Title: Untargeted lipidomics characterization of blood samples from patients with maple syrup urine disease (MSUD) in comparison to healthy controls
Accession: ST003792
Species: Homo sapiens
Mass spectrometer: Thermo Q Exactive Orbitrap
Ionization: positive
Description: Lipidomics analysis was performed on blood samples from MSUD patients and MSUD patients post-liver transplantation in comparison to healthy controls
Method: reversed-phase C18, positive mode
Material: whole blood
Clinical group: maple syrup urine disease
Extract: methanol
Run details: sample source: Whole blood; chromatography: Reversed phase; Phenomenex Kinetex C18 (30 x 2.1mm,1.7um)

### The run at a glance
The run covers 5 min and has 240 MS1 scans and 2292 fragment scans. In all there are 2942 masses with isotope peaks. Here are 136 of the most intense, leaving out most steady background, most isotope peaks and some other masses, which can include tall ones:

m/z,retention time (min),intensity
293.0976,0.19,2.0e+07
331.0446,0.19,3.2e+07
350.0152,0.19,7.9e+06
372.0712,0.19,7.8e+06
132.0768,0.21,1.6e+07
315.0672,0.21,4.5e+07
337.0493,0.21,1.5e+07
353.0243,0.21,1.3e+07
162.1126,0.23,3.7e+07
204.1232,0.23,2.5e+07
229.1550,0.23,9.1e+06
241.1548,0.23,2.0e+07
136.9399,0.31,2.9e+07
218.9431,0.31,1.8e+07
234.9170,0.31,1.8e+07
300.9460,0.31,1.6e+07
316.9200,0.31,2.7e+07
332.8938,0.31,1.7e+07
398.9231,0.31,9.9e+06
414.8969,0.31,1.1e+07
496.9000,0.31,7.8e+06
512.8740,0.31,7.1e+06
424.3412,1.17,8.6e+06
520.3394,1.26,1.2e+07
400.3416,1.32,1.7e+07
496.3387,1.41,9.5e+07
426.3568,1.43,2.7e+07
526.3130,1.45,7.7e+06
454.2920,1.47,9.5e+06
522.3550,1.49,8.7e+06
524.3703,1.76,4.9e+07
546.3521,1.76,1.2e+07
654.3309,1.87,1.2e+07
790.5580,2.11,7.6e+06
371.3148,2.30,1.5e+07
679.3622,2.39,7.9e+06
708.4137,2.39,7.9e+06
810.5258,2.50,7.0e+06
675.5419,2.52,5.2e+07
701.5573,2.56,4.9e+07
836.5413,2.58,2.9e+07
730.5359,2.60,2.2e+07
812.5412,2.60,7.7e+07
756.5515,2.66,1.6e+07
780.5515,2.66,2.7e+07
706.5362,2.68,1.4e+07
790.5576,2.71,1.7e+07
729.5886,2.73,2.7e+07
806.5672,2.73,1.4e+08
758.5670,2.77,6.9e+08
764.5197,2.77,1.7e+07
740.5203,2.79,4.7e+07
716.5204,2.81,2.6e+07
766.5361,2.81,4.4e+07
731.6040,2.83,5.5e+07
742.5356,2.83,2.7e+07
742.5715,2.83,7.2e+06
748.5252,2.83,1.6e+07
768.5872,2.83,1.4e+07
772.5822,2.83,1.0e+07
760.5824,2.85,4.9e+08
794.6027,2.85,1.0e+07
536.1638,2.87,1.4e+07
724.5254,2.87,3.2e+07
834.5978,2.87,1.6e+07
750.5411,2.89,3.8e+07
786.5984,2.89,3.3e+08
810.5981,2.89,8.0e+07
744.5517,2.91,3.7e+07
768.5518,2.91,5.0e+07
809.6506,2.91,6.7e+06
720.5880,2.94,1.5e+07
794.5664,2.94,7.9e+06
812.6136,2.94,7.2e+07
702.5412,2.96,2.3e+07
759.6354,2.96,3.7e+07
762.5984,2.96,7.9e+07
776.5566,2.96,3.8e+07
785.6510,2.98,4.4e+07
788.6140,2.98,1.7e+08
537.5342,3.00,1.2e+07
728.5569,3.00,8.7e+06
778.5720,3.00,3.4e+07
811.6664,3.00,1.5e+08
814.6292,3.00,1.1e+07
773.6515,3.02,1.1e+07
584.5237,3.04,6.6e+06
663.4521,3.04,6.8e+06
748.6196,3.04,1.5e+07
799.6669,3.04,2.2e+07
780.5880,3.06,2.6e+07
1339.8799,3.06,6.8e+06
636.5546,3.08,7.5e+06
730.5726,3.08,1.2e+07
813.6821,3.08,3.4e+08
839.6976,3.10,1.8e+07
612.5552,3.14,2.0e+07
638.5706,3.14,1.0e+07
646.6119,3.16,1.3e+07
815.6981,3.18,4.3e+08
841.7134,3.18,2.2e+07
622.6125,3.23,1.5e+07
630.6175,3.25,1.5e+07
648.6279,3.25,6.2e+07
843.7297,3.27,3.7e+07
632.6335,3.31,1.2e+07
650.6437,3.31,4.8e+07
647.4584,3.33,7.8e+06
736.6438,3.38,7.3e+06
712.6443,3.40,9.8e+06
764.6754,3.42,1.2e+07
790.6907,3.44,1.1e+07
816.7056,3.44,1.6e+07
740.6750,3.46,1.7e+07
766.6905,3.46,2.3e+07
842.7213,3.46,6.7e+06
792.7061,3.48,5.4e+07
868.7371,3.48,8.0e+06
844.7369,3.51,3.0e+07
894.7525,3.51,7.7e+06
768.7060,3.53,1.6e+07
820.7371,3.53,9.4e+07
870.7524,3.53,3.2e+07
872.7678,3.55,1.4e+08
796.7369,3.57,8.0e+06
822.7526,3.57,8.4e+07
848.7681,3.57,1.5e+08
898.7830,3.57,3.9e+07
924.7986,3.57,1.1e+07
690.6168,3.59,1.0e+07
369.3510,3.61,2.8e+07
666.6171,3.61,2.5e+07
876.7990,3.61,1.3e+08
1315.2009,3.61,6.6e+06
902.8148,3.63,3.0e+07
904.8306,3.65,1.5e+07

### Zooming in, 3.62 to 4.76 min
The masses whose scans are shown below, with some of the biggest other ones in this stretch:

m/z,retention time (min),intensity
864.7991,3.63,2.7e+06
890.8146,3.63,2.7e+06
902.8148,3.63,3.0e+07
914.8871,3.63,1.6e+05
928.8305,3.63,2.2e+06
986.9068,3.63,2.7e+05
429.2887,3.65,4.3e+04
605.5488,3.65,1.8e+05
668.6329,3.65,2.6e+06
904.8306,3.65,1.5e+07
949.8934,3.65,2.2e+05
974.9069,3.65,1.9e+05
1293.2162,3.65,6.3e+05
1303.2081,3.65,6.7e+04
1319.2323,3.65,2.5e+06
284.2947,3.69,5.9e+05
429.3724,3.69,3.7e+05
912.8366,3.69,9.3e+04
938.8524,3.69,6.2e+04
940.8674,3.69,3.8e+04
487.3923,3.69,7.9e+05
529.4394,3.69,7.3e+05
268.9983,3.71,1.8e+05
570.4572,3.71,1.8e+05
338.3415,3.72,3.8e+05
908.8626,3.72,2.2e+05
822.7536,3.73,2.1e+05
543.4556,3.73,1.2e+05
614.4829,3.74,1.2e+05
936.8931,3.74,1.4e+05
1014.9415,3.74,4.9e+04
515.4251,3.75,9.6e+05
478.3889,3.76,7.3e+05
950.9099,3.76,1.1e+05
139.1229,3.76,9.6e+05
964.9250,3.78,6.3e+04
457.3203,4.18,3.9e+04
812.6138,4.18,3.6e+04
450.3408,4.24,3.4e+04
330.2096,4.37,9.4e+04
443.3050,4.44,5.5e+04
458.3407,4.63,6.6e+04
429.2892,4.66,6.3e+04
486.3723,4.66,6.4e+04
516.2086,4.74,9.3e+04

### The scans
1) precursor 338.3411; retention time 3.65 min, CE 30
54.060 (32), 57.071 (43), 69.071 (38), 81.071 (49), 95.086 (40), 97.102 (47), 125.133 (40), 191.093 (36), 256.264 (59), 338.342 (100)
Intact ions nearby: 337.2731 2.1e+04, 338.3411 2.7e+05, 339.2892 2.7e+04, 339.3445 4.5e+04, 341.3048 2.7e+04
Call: Tentatively the lipid FA 22:1 amide (C22H43NO, [M+H]+). Confidence 0.58.
Assigned peaks: 57.071 C4H9+; 69.071 C5H9+; 81.071 C6H9+; 95.086 C7H11+; 97.102 C7H13+; 125.133 C9H17+; 256.264 C16H34NO+ (loss of C6H10); 338.342 C22H44NO+ (precursor)

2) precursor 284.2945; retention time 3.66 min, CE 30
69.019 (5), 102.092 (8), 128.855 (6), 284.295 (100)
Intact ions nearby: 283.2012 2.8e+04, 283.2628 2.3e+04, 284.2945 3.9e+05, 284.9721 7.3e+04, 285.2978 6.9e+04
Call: Ion formula C18H38NO+; adduct and structure open.

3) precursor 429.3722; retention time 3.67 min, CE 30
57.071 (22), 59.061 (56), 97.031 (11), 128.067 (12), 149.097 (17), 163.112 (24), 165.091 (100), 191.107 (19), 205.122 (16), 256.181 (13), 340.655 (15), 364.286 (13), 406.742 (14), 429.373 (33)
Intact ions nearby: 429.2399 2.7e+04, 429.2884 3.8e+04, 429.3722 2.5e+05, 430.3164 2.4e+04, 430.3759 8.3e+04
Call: Ion formula C29H49O2+; adduct and structure open. Confidence 0.92.
Assigned peaks: 57.071 C4H9+; 149.097 C10H13O+; 163.112 C11H15O+; 165.091 C10H13O2+; 191.107 C12H15O2+; 429.373 C29H49O2+ (precursor)

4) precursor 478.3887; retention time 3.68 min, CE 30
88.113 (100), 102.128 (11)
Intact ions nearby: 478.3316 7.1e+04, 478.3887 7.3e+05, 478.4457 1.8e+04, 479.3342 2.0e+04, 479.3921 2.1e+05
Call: Best ion formula, uncertain: C29H52NO4+. Confidence 0.88. Class: Steroids and steroid derivatives.
Assigned peaks: 88.113 C5H14N+; 102.128 C6H16N+

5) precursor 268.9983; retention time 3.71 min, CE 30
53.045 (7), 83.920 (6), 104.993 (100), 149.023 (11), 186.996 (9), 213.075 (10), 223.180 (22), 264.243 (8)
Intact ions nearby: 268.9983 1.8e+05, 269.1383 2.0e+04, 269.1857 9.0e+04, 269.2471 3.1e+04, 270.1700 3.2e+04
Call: Reads as salt cluster ion (C6H9O6Na4+). A better scan would help confirm this. Confidence 0.95. The spectrum may be mixed.

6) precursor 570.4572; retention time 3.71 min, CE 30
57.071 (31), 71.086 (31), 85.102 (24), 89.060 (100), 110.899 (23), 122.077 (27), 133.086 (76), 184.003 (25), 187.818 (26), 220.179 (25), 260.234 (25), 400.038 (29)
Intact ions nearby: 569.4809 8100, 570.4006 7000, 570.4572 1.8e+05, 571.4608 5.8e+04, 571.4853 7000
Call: C29H64NO9+; most likely C29H60O9 as [M+NH4]+. No structure assigned. Confidence 0.71.
Assigned peaks: 57.071 C4H9+; 71.086 C5H11+; 85.102 C6H13+; 89.060 C4H9O2+; 133.086 C6H13O3+
Candidates for C29H60O9 [M+NH4]+, with the chance of each: CCCCCCCCCCCCCOCCOCCOCCOCCOCCOCCOCCOCCO (0.22); something else (0.78)

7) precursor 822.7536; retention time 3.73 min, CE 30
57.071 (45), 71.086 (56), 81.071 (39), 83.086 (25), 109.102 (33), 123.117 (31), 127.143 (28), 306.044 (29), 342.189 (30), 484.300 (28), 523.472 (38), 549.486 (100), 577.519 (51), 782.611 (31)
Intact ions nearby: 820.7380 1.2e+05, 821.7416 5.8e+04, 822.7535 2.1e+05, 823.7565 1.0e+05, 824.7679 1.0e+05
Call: Ion formula C51H100NO6+; adduct and structure open.

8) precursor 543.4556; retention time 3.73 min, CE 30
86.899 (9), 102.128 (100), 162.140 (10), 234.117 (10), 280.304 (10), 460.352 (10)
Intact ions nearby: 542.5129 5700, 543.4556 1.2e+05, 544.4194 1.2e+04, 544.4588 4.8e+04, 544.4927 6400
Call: Best ion formula, uncertain: C27H63N2O8+. Another ion of the same compound would help confirm this. Confidence 0.74.
Assigned peaks: 102.128 C6H16N+

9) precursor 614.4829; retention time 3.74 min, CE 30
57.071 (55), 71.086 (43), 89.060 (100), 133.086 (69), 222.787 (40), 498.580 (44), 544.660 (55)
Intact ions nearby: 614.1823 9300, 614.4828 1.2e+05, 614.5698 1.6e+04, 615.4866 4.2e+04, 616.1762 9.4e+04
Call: Tentatively CCCCCCCCCCCCCOCCOCCOCCOCCOCCOCCOCCOCCOCCO or a related isomer (C31H64O10, [M+NH4]+).

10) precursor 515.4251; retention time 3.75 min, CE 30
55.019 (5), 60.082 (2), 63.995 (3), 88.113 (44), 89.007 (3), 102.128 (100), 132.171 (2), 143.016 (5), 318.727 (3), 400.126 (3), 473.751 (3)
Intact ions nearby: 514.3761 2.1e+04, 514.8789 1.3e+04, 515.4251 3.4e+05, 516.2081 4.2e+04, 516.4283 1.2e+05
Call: No annotation.

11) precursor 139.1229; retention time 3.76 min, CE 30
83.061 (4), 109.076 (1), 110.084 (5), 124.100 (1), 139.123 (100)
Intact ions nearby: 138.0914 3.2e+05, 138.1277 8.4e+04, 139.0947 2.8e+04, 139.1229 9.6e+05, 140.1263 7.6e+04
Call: C8H15N2+; most likely C8H14N2 as [M+H]+. No structure assigned. Confidence 0.81.
Assigned peaks: 83.061 C4H7N2+ (loss of C4H8); 109.076 C6H9N2+ (loss of C2H6); 139.123 C8H15N2+ (precursor)

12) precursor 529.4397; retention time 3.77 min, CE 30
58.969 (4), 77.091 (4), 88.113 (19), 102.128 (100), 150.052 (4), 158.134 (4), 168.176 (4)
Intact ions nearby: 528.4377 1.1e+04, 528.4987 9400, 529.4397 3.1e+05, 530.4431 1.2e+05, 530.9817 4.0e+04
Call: No annotation.

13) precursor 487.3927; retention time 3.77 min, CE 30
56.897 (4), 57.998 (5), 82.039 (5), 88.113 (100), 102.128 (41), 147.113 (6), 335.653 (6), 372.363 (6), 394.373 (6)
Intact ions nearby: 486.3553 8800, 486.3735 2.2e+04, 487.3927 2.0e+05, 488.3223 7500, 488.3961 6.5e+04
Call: Candidate ion formulas, none certain: C27H55N2O3S+ 0.12.

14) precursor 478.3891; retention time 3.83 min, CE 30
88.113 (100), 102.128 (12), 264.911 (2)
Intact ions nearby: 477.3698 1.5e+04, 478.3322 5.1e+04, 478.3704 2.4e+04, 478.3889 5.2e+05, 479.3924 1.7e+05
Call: Best ion formula, uncertain: C29H52NO4+. Confidence 0.86. Class: Steroids and steroid derivatives. A better scan would help confirm this.
Assigned peaks: 88.113 C5H14N+; 102.128 C6H16N+

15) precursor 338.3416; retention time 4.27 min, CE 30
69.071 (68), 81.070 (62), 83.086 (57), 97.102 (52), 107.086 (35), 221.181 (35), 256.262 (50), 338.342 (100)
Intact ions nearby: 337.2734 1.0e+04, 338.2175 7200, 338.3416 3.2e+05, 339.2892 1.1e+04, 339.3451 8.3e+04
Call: Ion formula C22H44NO+; adduct and structure open. Confidence 0.99.
Assigned peaks: 69.071 C5H9+; 81.070 C6H9+; 83.086 C6H11+; 97.102 C7H13+; 107.086 C8H11+; 338.342 C22H44NO+ (precursor)

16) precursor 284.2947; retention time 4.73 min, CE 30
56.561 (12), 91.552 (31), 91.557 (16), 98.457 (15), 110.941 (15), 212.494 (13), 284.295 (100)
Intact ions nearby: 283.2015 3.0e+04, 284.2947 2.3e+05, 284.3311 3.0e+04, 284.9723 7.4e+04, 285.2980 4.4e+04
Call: Best ion formula, uncertain: C18H38NO+. A better scan would help confirm this.

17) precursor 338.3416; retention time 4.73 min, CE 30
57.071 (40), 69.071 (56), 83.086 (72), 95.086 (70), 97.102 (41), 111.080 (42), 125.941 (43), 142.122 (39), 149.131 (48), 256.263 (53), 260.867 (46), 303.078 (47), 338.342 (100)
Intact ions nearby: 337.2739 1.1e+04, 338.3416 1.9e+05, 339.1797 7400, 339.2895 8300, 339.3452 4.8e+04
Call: Best ion formula, uncertain: C22H44NO+. Confidence 0.83.
Assigned peaks: 57.071 C4H9+; 69.071 C5H9+; 83.086 C6H11+; 95.086 C7H11+; 97.102 C7H13+; 111.080 C7H11O+; 338.342 C22H44NO+ (precursor)

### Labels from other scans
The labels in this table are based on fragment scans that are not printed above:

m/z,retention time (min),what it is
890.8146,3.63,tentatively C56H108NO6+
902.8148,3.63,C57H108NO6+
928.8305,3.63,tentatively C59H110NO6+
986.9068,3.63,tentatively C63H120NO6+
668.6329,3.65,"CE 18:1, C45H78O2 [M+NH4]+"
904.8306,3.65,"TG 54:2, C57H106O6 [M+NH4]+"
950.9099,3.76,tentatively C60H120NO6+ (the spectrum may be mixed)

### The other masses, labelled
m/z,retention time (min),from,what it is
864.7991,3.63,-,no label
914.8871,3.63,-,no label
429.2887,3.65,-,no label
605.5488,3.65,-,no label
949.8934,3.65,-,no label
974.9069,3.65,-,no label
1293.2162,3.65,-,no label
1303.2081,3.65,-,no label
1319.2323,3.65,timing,probably [2M+NH4]+ of the molecule that gives 668.6329 (CE 18:1)
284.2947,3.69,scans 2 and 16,probably C18H38NO+
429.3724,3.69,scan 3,C29H49O2+
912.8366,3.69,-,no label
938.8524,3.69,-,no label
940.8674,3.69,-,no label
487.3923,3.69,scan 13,no label
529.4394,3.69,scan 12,no label
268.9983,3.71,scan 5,probably a salt cluster ion
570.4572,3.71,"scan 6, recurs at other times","probably C29H60O9 [M+NH4]+ (perhaps background, or a peak's tail)"
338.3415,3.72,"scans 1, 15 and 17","tentatively FA 22:1 amide, C22H43NO [M+H]+, usually a lab contaminant"
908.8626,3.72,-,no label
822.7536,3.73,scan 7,probably C51H100NO6+
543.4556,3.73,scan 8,tentatively C27H63N2O8+
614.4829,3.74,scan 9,"tentatively CCCCCCCCCCCCCOCCOCCOCCOCCOCCOCCOCCOCCOCCO or an isomer, C31H64O10 [M+NH4]+, usually a lab contaminant"
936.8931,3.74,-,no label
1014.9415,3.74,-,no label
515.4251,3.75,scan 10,no label
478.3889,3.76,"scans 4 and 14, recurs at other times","tentatively C29H52NO4+ (perhaps background, or a peak's tail)"
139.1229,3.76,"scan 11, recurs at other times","probably C8H14N2 [M+H]+ (perhaps background, or a peak's tail)"
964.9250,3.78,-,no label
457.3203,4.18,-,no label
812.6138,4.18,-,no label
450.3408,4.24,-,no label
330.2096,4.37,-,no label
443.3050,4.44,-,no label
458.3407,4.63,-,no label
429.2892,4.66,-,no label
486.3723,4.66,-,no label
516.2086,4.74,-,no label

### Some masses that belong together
- At 3.65 min, 2 masses probably come from one molecule, CE 18:1 (C45H78O2): 668.6329 [M+NH4]+ and 1319.2323 [2M+NH4]+.